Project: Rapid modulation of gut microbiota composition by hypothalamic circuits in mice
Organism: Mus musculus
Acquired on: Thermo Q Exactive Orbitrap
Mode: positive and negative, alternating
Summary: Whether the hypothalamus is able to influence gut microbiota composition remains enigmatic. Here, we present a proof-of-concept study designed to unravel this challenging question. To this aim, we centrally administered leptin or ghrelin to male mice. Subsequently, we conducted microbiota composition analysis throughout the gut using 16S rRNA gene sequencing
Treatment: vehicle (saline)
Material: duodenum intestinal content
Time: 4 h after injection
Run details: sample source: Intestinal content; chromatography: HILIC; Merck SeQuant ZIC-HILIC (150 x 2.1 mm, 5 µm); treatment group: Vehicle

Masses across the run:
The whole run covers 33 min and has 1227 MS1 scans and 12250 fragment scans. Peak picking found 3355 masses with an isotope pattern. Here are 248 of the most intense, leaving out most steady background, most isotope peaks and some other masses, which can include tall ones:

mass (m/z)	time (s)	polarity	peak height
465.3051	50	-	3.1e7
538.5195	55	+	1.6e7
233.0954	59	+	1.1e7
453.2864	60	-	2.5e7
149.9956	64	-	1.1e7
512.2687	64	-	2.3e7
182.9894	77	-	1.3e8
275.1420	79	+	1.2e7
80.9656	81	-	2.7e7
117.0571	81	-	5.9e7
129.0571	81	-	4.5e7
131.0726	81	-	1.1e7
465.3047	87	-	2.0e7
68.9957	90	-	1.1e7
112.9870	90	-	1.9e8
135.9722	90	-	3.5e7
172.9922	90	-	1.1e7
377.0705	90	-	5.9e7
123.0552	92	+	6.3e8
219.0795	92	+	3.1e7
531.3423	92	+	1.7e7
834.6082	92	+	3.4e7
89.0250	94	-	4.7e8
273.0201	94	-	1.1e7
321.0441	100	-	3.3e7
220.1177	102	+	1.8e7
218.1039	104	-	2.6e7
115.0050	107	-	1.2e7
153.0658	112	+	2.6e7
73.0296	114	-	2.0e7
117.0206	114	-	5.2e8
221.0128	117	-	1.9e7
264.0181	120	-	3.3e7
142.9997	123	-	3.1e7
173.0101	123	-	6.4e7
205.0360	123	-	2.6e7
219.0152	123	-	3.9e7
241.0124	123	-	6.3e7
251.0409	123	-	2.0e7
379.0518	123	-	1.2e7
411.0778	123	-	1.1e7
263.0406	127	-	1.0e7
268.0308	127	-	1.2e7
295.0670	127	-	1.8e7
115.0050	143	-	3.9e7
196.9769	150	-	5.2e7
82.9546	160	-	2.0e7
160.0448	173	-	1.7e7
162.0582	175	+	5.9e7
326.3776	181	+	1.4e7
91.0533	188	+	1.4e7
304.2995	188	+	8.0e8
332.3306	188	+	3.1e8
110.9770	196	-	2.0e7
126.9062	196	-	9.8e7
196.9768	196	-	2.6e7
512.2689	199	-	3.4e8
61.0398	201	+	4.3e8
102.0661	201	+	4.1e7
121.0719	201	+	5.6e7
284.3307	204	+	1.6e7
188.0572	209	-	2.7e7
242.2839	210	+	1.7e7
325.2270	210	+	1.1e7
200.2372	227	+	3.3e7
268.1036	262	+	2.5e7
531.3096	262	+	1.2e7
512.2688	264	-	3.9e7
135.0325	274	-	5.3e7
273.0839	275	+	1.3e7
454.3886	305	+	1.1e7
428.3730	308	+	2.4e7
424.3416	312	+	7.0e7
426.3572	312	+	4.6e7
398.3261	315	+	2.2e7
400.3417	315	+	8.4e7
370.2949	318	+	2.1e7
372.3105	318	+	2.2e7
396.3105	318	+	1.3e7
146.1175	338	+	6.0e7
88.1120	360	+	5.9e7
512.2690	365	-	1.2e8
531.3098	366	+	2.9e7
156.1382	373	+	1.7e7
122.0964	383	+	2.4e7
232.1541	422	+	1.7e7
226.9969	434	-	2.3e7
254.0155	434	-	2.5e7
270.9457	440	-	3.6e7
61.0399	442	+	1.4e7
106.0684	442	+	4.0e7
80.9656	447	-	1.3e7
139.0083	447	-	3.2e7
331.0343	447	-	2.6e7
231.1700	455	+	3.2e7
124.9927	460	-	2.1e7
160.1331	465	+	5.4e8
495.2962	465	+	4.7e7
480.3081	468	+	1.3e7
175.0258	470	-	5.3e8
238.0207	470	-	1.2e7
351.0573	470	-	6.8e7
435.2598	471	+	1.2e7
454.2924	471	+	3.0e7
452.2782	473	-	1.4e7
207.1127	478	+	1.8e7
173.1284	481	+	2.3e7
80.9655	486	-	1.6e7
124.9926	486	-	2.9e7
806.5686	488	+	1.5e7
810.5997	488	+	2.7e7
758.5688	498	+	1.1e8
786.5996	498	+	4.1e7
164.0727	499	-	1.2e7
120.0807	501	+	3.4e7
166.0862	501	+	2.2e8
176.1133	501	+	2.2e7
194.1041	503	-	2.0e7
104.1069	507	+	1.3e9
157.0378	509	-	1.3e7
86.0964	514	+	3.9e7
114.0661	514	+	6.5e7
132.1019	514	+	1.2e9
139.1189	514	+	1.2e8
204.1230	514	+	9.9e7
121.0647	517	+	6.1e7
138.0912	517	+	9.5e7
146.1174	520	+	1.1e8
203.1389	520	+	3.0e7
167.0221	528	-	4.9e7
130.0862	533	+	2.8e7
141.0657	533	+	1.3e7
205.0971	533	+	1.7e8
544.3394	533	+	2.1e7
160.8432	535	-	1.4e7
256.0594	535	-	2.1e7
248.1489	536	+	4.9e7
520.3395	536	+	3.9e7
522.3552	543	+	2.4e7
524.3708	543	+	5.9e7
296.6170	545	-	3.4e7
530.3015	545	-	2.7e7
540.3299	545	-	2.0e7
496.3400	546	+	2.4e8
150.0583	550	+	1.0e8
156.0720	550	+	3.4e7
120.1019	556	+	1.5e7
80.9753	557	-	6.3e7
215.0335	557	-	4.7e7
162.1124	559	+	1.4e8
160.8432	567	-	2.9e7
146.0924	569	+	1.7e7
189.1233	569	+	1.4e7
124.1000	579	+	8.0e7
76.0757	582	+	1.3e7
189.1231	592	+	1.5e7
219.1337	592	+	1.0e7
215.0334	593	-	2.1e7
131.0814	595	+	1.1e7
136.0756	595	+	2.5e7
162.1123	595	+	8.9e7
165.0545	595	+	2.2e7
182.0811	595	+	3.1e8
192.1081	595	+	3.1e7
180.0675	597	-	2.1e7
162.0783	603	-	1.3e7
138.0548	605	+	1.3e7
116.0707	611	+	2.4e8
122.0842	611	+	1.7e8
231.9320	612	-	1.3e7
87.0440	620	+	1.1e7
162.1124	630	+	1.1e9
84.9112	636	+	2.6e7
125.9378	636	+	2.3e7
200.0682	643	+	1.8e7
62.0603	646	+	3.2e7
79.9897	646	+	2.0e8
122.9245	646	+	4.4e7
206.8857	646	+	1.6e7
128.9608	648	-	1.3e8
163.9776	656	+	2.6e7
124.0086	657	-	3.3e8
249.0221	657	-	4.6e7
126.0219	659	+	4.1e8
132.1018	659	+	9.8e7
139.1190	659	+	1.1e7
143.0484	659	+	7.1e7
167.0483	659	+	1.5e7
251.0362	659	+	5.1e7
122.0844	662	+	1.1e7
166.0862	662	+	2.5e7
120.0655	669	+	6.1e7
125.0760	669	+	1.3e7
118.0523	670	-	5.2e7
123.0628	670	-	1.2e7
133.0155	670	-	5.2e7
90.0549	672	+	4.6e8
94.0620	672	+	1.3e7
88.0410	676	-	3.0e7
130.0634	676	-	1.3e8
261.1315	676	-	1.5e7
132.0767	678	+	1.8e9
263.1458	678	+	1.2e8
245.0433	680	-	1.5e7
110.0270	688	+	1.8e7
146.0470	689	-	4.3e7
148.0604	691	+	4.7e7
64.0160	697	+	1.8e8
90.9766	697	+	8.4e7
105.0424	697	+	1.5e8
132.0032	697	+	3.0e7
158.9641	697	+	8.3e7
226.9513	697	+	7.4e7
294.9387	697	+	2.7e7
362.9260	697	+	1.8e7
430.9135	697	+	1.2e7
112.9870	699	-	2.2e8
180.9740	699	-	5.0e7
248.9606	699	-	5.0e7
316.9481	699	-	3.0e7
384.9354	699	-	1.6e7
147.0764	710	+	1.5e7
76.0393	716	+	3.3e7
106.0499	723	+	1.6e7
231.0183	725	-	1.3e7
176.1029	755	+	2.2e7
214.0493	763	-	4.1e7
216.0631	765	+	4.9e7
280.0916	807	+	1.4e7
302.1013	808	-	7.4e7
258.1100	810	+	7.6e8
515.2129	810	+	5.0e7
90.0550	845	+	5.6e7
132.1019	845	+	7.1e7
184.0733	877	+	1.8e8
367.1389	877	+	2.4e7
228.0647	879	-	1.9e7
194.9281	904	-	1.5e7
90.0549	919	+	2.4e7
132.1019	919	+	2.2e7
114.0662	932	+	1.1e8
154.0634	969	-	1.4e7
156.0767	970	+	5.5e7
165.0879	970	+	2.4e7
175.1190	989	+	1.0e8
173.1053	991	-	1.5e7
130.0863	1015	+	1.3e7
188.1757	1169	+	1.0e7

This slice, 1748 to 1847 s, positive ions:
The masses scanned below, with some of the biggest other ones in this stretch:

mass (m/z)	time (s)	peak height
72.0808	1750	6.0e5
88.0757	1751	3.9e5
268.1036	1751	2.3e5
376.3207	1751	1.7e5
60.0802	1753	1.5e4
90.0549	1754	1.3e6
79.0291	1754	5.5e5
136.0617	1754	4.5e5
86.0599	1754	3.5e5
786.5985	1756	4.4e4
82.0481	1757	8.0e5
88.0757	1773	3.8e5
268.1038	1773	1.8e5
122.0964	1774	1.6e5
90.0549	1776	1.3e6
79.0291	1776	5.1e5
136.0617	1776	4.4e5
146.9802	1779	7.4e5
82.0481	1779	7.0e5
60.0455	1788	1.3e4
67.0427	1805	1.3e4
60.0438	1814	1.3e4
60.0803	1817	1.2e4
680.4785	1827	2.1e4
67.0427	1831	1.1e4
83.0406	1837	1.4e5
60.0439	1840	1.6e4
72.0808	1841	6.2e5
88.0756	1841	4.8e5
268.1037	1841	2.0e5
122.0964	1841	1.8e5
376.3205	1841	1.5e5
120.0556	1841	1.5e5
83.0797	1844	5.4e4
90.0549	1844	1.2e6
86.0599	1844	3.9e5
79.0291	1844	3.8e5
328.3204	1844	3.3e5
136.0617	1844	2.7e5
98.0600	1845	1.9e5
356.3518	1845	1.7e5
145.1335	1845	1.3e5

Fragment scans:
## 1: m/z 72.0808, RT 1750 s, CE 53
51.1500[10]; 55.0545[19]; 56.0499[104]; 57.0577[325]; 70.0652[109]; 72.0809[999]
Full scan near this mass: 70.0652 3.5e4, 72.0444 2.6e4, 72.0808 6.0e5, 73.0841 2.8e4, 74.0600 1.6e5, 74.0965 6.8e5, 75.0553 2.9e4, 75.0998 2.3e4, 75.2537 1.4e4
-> The ion is C4H10N+. Possibly formed in the source. Estimated probability 1.00.
Peaks:
  55.0545 = C4H7+ loss of NH3
  56.0499 = C3H6N+ loss of CH4
  72.0809 = C4H10N+ (precursor)

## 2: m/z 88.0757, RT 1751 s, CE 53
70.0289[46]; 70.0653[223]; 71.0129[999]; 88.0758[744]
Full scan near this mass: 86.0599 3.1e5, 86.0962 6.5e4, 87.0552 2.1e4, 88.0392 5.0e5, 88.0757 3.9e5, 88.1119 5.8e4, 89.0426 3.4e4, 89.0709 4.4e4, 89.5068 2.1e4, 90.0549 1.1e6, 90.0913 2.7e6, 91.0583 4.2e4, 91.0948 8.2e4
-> Likely formula C4H9NO ([M+H]+, ion C4H10NO+). The spectrum may be mixed.

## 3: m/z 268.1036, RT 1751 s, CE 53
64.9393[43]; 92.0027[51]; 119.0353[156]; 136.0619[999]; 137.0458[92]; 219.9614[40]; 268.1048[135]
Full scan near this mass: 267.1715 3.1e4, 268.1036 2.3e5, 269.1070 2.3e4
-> Likely Adenosine, Nc1ncnc2c1ncn2C1OC(CO)C(O)C1O (C10H13N5O4, [M+H]+). Estimated probability 0.84. Class: Purine nucleosides.
Chance of each structure for C10H13N5O4 [M+H]+:
  Adenosine, Nc1ncnc2c1ncn2C1OC(CO)C(O)C1O, p=0.84
  something else, p=0.16
Peaks:
  119.0353 = C5H3N4+
  136.0619 = C5H6N5+ protonated adenine
  137.0458 = C5H5N4O+
  268.1048 = C10H14N5O4+ (precursor)

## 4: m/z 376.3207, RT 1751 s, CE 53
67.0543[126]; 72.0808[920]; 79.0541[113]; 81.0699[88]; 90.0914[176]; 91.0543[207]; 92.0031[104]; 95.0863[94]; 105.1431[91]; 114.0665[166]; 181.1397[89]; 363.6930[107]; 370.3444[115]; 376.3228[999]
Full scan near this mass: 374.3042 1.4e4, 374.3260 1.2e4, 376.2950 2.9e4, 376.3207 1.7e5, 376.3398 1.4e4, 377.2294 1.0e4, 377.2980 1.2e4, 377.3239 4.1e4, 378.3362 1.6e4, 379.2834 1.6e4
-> Likely formula C24H41NO2 ([M+H]+, ion C24H42NO2+). Estimated probability 0.90.
Chance of each structure for C24H41NO2 [M+H]+:
  CCCCCC=CCC=CCC=CCC=CCCCC(=O)OCCN(C)C, p=0.46
  CCCCCCC#CC1CCCC1CC=CCCCC(=O)OCCN(C)C, p=0.09
  N-(4-hydroxybutyl)icosa-5,8,11,14-tetraenamide, CCCCCC=CCC=CCC=CCC=CCCCC(=O)NCCCCO, p=0.08
  something else, p=0.37
Peaks:
  67.0543 = C5H7+
  72.0808 = C4H10N+
  79.0541 = C6H7+
  81.0699 = C6H9+
  90.0914 = C4H12NO+
  91.0543 = C7H7+
  95.0863 = C7H11+
  376.3228 = C24H42NO2+ (precursor)

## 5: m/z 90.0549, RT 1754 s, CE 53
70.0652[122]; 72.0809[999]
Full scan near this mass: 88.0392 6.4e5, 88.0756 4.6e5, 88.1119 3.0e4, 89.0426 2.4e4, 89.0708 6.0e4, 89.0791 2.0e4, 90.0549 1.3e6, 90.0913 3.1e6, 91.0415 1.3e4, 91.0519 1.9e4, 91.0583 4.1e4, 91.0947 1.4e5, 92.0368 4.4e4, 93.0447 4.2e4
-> The ion is C3H8NO2+. Much of the strong signal is not assigned to this ion. The spectrum may be mixed.

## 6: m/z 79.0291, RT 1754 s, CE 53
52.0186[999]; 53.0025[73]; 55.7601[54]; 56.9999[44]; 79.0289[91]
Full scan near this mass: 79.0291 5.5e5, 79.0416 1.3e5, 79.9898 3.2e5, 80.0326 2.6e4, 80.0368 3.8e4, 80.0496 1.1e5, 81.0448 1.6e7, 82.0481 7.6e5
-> The ion is C4H3N2+. Estimated probability 0.94.
Chance of each structure for C4H2N2 [M+H]+:
  fumaronitrile, N#CC=CC#N, p=0.12
  something else, p=0.88
Peaks:
  52.0186 = C3H2N+ loss of HCN
  79.0289 = C4H3N2+ (precursor)

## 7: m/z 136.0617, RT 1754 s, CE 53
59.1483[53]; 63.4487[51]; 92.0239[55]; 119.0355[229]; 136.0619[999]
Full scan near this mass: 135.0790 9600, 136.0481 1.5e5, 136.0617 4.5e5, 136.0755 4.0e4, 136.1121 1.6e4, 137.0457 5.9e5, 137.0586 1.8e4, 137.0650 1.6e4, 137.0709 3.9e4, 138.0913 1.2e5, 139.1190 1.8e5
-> The ion is C5H6N5+. Estimated probability 1.00.
Peaks:
  92.0239 = C4H2N3+ loss of CH4N2
  119.0355 = C5H3N4+ loss of NH3
  136.0619 = C5H6N5+ (precursor)

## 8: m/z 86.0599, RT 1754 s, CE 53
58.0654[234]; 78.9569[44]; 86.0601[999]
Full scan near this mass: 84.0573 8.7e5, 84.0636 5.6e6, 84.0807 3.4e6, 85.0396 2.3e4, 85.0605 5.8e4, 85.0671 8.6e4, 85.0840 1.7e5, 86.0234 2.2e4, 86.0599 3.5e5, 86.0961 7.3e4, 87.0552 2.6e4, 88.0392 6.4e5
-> The ion is C4H8NO+. This scan alone may not settle the call. Estimated probability 0.97.
Peaks:
  58.0654 = C3H8N+ loss of CO
  86.0601 = C4H8NO+ (precursor)

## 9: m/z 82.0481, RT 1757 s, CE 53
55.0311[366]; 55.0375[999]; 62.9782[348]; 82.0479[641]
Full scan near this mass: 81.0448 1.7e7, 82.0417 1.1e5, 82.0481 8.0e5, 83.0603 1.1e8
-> The ion is C4H5N2+. The selected precursor is its M+1 isotope peak.

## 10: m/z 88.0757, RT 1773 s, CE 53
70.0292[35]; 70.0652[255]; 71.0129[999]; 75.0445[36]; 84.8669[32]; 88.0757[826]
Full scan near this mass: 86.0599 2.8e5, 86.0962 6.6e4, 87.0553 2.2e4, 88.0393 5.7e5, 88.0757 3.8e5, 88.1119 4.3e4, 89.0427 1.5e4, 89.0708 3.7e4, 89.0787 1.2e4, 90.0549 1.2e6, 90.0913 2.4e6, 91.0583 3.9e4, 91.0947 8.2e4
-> The ion is C4H10NO+. This scan alone may not settle the call. The spectrum may be mixed.

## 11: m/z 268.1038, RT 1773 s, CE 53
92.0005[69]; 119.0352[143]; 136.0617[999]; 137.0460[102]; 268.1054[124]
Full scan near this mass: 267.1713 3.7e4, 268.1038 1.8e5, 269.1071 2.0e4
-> Likely Adenosine, Nc1ncnc2c1ncn2C1OC(CO)C(O)C1O (C10H13N5O4, [M+H]+). Estimated probability 0.84. Class: Purine nucleosides.
Chance of each structure for C10H13N5O4 [M+H]+:
  Adenosine, Nc1ncnc2c1ncn2C1OC(CO)C(O)C1O, p=0.84
  something else, p=0.16
Peaks:
  119.0352 = C5H3N4+
  136.0617 = C5H6N5+ protonated adenine
  137.0460 = C5H5N4O+
  268.1054 = C10H14N5O4+ (precursor)

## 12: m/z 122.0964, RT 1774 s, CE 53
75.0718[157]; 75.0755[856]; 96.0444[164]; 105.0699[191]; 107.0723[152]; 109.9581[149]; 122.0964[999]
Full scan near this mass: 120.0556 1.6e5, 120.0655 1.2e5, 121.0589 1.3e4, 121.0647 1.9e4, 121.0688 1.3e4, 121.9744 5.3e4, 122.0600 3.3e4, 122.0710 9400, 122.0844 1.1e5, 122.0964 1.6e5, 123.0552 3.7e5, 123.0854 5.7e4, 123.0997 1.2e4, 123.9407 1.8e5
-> Likely formula C8H11N ([M+H]+, ion C8H12N+). The spectrum may be mixed.

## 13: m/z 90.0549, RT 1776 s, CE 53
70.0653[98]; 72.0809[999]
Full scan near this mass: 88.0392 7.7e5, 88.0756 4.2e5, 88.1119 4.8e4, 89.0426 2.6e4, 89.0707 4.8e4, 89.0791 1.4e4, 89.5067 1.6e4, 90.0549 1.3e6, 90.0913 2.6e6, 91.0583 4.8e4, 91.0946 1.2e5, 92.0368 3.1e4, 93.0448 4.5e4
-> The ion is C3H8NO2+. Much of the strong signal is not assigned to this ion. The spectrum may be mixed.

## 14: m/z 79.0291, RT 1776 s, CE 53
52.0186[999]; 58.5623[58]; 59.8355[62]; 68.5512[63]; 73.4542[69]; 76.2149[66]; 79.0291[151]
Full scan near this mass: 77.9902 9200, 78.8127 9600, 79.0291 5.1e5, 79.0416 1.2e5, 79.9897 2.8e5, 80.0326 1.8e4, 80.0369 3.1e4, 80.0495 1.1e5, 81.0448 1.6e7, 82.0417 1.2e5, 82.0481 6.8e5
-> The ion is C4H3N2+. This scan alone may not settle the call. Estimated probability 0.94.
Peaks:
  52.0186 = C3H2N+ loss of HCN
  79.0291 = C4H3N2+ (precursor)

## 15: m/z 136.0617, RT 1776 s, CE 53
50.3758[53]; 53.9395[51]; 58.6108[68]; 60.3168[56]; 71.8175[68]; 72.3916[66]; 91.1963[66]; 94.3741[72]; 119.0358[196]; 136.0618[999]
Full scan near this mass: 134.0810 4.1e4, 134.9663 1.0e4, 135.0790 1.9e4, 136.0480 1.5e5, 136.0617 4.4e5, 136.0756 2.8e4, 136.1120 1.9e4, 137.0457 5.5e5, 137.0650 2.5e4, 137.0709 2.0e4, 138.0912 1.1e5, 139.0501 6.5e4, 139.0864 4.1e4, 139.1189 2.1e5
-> The ion is C5H6N5+. This scan alone may not settle the call.

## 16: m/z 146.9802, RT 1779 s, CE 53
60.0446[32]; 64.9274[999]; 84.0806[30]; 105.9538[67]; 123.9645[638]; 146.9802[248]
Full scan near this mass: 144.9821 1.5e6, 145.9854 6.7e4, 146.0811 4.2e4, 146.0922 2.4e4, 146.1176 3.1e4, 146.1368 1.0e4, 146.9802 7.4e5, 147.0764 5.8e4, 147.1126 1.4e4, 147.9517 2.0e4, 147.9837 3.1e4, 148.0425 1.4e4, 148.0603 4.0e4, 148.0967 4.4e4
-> Reads as inorganic or metal-containing ion. Estimated probability 0.80.

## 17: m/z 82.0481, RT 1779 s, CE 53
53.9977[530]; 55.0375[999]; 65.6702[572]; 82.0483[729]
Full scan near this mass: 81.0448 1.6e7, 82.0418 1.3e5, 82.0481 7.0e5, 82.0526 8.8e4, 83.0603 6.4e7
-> The ion is C4H5N2+. The selected precursor is its M+1 isotope peak.

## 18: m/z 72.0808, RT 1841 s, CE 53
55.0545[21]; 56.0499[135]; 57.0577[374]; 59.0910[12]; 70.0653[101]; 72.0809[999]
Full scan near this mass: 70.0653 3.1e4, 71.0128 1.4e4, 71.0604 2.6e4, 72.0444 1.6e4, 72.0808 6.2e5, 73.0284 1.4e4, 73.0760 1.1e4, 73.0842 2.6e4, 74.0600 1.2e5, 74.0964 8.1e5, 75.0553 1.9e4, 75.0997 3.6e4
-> The ion is C4H10N+. Estimated probability 1.00.
Peaks:
  55.0545 = C4H7+ loss of NH3
  56.0499 = C3H6N+ loss of CH4
  72.0809 = C4H10N+ (precursor)

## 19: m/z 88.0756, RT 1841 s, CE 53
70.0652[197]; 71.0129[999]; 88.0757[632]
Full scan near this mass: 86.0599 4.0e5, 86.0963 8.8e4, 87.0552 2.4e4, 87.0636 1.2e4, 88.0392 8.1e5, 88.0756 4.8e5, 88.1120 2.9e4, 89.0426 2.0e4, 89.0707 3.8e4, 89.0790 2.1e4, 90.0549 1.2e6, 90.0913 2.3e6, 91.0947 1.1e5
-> Likely formula C4H9NO ([M+H]+, ion C4H10NO+). The spectrum may be mixed.

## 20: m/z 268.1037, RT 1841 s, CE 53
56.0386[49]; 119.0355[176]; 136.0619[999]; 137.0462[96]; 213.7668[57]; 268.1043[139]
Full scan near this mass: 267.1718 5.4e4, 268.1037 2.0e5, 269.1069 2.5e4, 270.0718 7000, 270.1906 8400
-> Likely Adenosine, Nc1ncnc2c1ncn2C1OC(CO)C(O)C1O (C10H13N5O4, [M+H]+). Estimated probability 0.84.
Chance of each structure for C10H13N5O4 [M+H]+:
  Adenosine, Nc1ncnc2c1ncn2C1OC(CO)C(O)C1O, p=0.84
  something else, p=0.16
Peaks:
  119.0355 = C5H3N4+
  136.0619 = C5H6N5+ protonated adenine
  137.0462 = C5H5N4O+
  268.1043 = C10H14N5O4+ (precursor)

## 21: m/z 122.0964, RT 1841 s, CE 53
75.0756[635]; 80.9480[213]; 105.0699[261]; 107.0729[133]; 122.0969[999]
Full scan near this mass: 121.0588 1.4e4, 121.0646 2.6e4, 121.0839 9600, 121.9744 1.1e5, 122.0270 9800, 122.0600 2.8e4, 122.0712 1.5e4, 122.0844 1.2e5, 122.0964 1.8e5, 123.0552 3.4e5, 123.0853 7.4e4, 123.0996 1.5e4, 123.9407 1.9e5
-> Likely formula C8H11N ([M+H]+, ion C8H12N+). The spectrum may be mixed.

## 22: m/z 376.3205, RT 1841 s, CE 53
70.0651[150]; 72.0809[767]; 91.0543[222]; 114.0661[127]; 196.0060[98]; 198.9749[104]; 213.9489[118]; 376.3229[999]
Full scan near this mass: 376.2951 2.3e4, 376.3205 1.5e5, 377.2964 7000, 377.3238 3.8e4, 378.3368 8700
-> Ion formula probably C24H42NO2+. Estimated probability 0.60.
Chance of each structure for C24H41NO2 [M+H]+:
  CCCCCC=CCC=CCC=CCC=CCCCC(=O)OCCN(C)C, p=0.21
  N-(4-hydroxybutyl)icosa-5,8,11,14-tetraenamide, CCCCCC=CCC=CCC=CCC=CCCCC(=O)NCCCCO, p=0.09
  something else, p=0.70
Peaks:
  70.0651 = C4H8N+
  72.0809 = C4H10N+
  91.0543 = C7H7+
  376.3229 = C24H42NO2+ (precursor)

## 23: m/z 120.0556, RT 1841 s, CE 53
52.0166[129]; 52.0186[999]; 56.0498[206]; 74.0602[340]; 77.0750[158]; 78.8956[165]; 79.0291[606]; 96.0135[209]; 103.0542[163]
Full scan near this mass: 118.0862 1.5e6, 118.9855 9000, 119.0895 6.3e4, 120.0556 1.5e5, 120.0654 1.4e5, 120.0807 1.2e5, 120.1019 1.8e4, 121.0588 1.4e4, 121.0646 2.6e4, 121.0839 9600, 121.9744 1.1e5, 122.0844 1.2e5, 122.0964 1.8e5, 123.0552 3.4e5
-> The ion is C6H6N3+. Estimated probability 0.98.
Peaks:
  52.0186 = C3H2N+ loss of C3H4N2
  79.0291 = C4H3N2+ loss of C2H3N

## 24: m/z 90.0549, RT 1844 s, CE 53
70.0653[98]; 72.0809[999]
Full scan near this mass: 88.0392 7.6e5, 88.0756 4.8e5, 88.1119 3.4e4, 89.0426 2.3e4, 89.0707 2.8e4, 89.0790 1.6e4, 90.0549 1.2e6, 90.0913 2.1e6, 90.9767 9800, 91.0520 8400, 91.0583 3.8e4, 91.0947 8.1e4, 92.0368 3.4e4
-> The ion is C3H8NO2+. Much of the strong signal is not assigned to this ion. The spectrum may be mixed.

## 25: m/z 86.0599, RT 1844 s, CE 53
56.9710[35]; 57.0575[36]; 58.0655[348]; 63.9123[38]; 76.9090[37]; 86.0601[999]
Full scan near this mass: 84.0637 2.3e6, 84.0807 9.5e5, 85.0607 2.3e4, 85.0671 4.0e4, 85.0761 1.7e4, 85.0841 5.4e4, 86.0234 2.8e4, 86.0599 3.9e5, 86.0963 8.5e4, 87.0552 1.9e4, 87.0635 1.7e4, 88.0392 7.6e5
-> The ion is C4H8NO+. Estimated probability 0.99.
Peaks:
  58.0655 = C3H8N+ loss of CO
  86.0601 = C4H8NO+ (precursor)

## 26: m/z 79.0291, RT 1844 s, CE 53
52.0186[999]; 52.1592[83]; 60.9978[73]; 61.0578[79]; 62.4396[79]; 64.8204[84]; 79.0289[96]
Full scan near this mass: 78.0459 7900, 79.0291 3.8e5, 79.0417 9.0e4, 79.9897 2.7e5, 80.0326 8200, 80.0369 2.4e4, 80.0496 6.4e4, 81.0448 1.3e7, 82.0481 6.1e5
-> Likely formula C4H2N2 ([M+H]+, ion C4H3N2+). Estimated probability 0.80.
Chance of each structure for C4H2N2 [M+H]+:
  fumaronitrile, N#CC=CC#N, p=0.12
  something else, p=0.88
Peaks:
  52.0186 = C3H2N+ loss of HCN
  79.0289 = C4H3N2+ (precursor)

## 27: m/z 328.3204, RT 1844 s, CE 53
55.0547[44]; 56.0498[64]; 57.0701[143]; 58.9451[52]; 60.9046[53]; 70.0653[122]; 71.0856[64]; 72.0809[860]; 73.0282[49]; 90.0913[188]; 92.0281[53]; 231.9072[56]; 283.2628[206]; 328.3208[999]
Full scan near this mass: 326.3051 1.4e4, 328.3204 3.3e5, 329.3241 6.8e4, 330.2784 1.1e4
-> Likely formula C20H41NO2 ([M+H]+, ion C20H42NO2+). Estimated probability 0.96.
Chance of each structure for C20H41NO2 [M+H]+:
  2-(dimethylamino)ethyl hexadecanoate, CCCCCCCCCCCCCCCC(=O)OCCN(C)C, p=0.16
  1-(dimethylamino)ethyl hexadecanoate, CCCCCCCCCCCCCCCC(=O)OC(C)N(C)C, p=0.09
  something else, p=0.75
Peaks:
  55.0547 = C4H7+
  56.0498 = C3H6N+
  57.0701 = C4H9+
  70.0653 = C4H8N+
  71.0856 = C5H11+
  72.0809 = C4H10N+
  73.0282 = C3H5O2+
  90.0913 = C4H12NO+
  283.2628 = C18H35O2+ loss of C2H7N
  328.3208 = C20H42NO2+ (precursor)

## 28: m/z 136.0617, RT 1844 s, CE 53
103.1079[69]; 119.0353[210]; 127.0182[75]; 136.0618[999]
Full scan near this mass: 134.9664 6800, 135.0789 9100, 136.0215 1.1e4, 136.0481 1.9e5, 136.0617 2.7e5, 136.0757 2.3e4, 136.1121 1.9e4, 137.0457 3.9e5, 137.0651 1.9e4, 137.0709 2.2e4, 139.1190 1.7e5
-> The ion is C5H6N5+. Estimated probability 1.00.
Peaks:
  119.0353 = C5H3N4+ loss of NH3
  136.0618 = C5H6N5+ (precursor)

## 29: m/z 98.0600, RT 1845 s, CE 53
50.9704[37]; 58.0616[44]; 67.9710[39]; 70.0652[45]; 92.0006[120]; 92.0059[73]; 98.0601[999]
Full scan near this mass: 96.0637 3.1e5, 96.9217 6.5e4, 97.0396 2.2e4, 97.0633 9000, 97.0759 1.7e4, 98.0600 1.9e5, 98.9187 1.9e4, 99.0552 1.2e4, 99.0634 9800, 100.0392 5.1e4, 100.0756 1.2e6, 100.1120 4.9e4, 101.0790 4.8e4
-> Ion formula probably C5H8NO+.

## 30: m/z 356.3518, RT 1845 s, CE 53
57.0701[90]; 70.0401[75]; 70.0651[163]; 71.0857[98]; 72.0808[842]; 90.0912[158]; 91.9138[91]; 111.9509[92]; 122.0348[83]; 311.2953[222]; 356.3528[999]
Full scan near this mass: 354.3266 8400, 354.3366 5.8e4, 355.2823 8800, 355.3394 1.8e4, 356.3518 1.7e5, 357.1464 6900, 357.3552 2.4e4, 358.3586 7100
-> Likely formula C22H45NO2 ([M+H]+, ion C22H46NO2+). Estimated probability 0.97.
Chance of each structure for C22H45NO2 [M+H]+:
  2-(dimethylamino)ethyl octadecanoate, CCCCCCCCCCCCCCCCCC(=O)OCCN(C)C, p=0.28
  1-(dimethylamino)ethyl octadecanoate, CCCCCCCCCCCCCCCCCC(=O)OC(C)N(C)C, p=0.04
  something else, p=0.68
Peaks:
  57.0701 = C4H9+
  70.0651 = C4H8N+
  71.0857 = C5H11+
  72.0808 = C4H10N+
  90.0912 = C4H12NO+
  311.2953 = C20H39O2+ loss of C2H7N
  356.3528 = C22H46NO2+ (precursor)

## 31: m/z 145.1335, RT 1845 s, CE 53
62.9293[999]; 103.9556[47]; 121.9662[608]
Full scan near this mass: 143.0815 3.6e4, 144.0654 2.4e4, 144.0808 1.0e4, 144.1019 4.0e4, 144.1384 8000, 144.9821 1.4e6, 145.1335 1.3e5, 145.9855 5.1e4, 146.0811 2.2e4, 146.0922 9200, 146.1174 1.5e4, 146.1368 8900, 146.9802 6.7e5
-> The ion is C7H17N2O+. Another ion of the same compound would help confirm this. Much of the strong signal is not assigned to this ion. The spectrum may be mixed.

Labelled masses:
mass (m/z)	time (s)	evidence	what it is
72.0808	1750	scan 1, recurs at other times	C4H10N+ (perhaps background, or a peak's tail)
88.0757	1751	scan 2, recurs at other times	probably C4H9NO [M+H]+ (the spectrum may be mixed) (perhaps background, or a peak's tail)
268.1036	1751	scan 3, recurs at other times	likely Adenosine, C10H13N5O4 [M+H]+ (perhaps background, or a peak's tail)
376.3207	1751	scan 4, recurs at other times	probably C24H41NO2 [M+H]+ (perhaps background, or a peak's tail)
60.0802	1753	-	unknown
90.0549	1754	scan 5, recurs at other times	probably C3H8NO2+ (the spectrum may be mixed) (perhaps background, or a peak's tail)
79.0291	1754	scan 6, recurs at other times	C4H3N2+ (perhaps background, or a peak's tail)
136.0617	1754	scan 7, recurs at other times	C5H6N5+ (perhaps background, or a peak's tail)
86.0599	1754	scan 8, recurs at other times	probably C4H8NO+ (perhaps background, or a peak's tail)
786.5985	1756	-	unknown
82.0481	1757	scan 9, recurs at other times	perhaps an isotope peak of C4H5N2+ (perhaps background, or a peak's tail)
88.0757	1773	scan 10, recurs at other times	probably C4H10NO+ (the spectrum may be mixed) (perhaps background, or a peak's tail)
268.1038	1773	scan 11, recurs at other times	likely Adenosine, C10H13N5O4 [M+H]+ (perhaps background, or a peak's tail)
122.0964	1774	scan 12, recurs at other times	probably C8H11N [M+H]+ (the spectrum may be mixed) (perhaps background, or a peak's tail)
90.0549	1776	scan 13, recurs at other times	probably C3H8NO2+ (the spectrum may be mixed) (perhaps background, or a peak's tail)
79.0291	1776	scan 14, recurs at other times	probably C4H3N2+ (perhaps background, or a peak's tail)
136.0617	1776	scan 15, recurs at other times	probably C5H6N5+ (perhaps background, or a peak's tail)
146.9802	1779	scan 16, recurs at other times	probably an inorganic or metal-containing ion (perhaps background, or a peak's tail)
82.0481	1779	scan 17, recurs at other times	perhaps an isotope peak of C4H5N2+ (perhaps background, or a peak's tail)
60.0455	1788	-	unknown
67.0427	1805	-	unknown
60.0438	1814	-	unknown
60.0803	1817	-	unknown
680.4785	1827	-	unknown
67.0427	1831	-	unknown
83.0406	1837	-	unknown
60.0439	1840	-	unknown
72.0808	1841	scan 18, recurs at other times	C4H10N+ (perhaps background, or a peak's tail)
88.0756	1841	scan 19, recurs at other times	probably C4H9NO [M+H]+ (the spectrum may be mixed) (perhaps background, or a peak's tail)
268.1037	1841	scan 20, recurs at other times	likely Adenosine, C10H13N5O4 [M+H]+ (perhaps background, or a peak's tail)
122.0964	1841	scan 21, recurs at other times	probably C8H11N [M+H]+ (the spectrum may be mixed) (perhaps background, or a peak's tail)
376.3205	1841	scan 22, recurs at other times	tentatively C24H42NO2+ (perhaps background, or a peak's tail)
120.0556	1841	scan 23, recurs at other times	C6H6N3+ (perhaps background, or a peak's tail)
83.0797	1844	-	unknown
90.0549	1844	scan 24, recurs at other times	probably C3H8NO2+ (the spectrum may be mixed) (perhaps background, or a peak's tail)
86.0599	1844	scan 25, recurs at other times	C4H8NO+ (perhaps background, or a peak's tail)
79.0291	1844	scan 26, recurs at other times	probably C4H2N2 [M+H]+ (perhaps background, or a peak's tail)
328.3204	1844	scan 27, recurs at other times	probably C20H41NO2 [M+H]+ (perhaps background, or a peak's tail)
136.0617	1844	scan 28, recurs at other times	C5H6N5+ (perhaps background, or a peak's tail)
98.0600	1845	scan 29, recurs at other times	tentatively C5H8NO+ (perhaps background, or a peak's tail)
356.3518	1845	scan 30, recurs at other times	probably C22H45NO2 [M+H]+ (perhaps background, or a peak's tail)
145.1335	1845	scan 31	probably C7H17N2O+ (the spectrum may be mixed)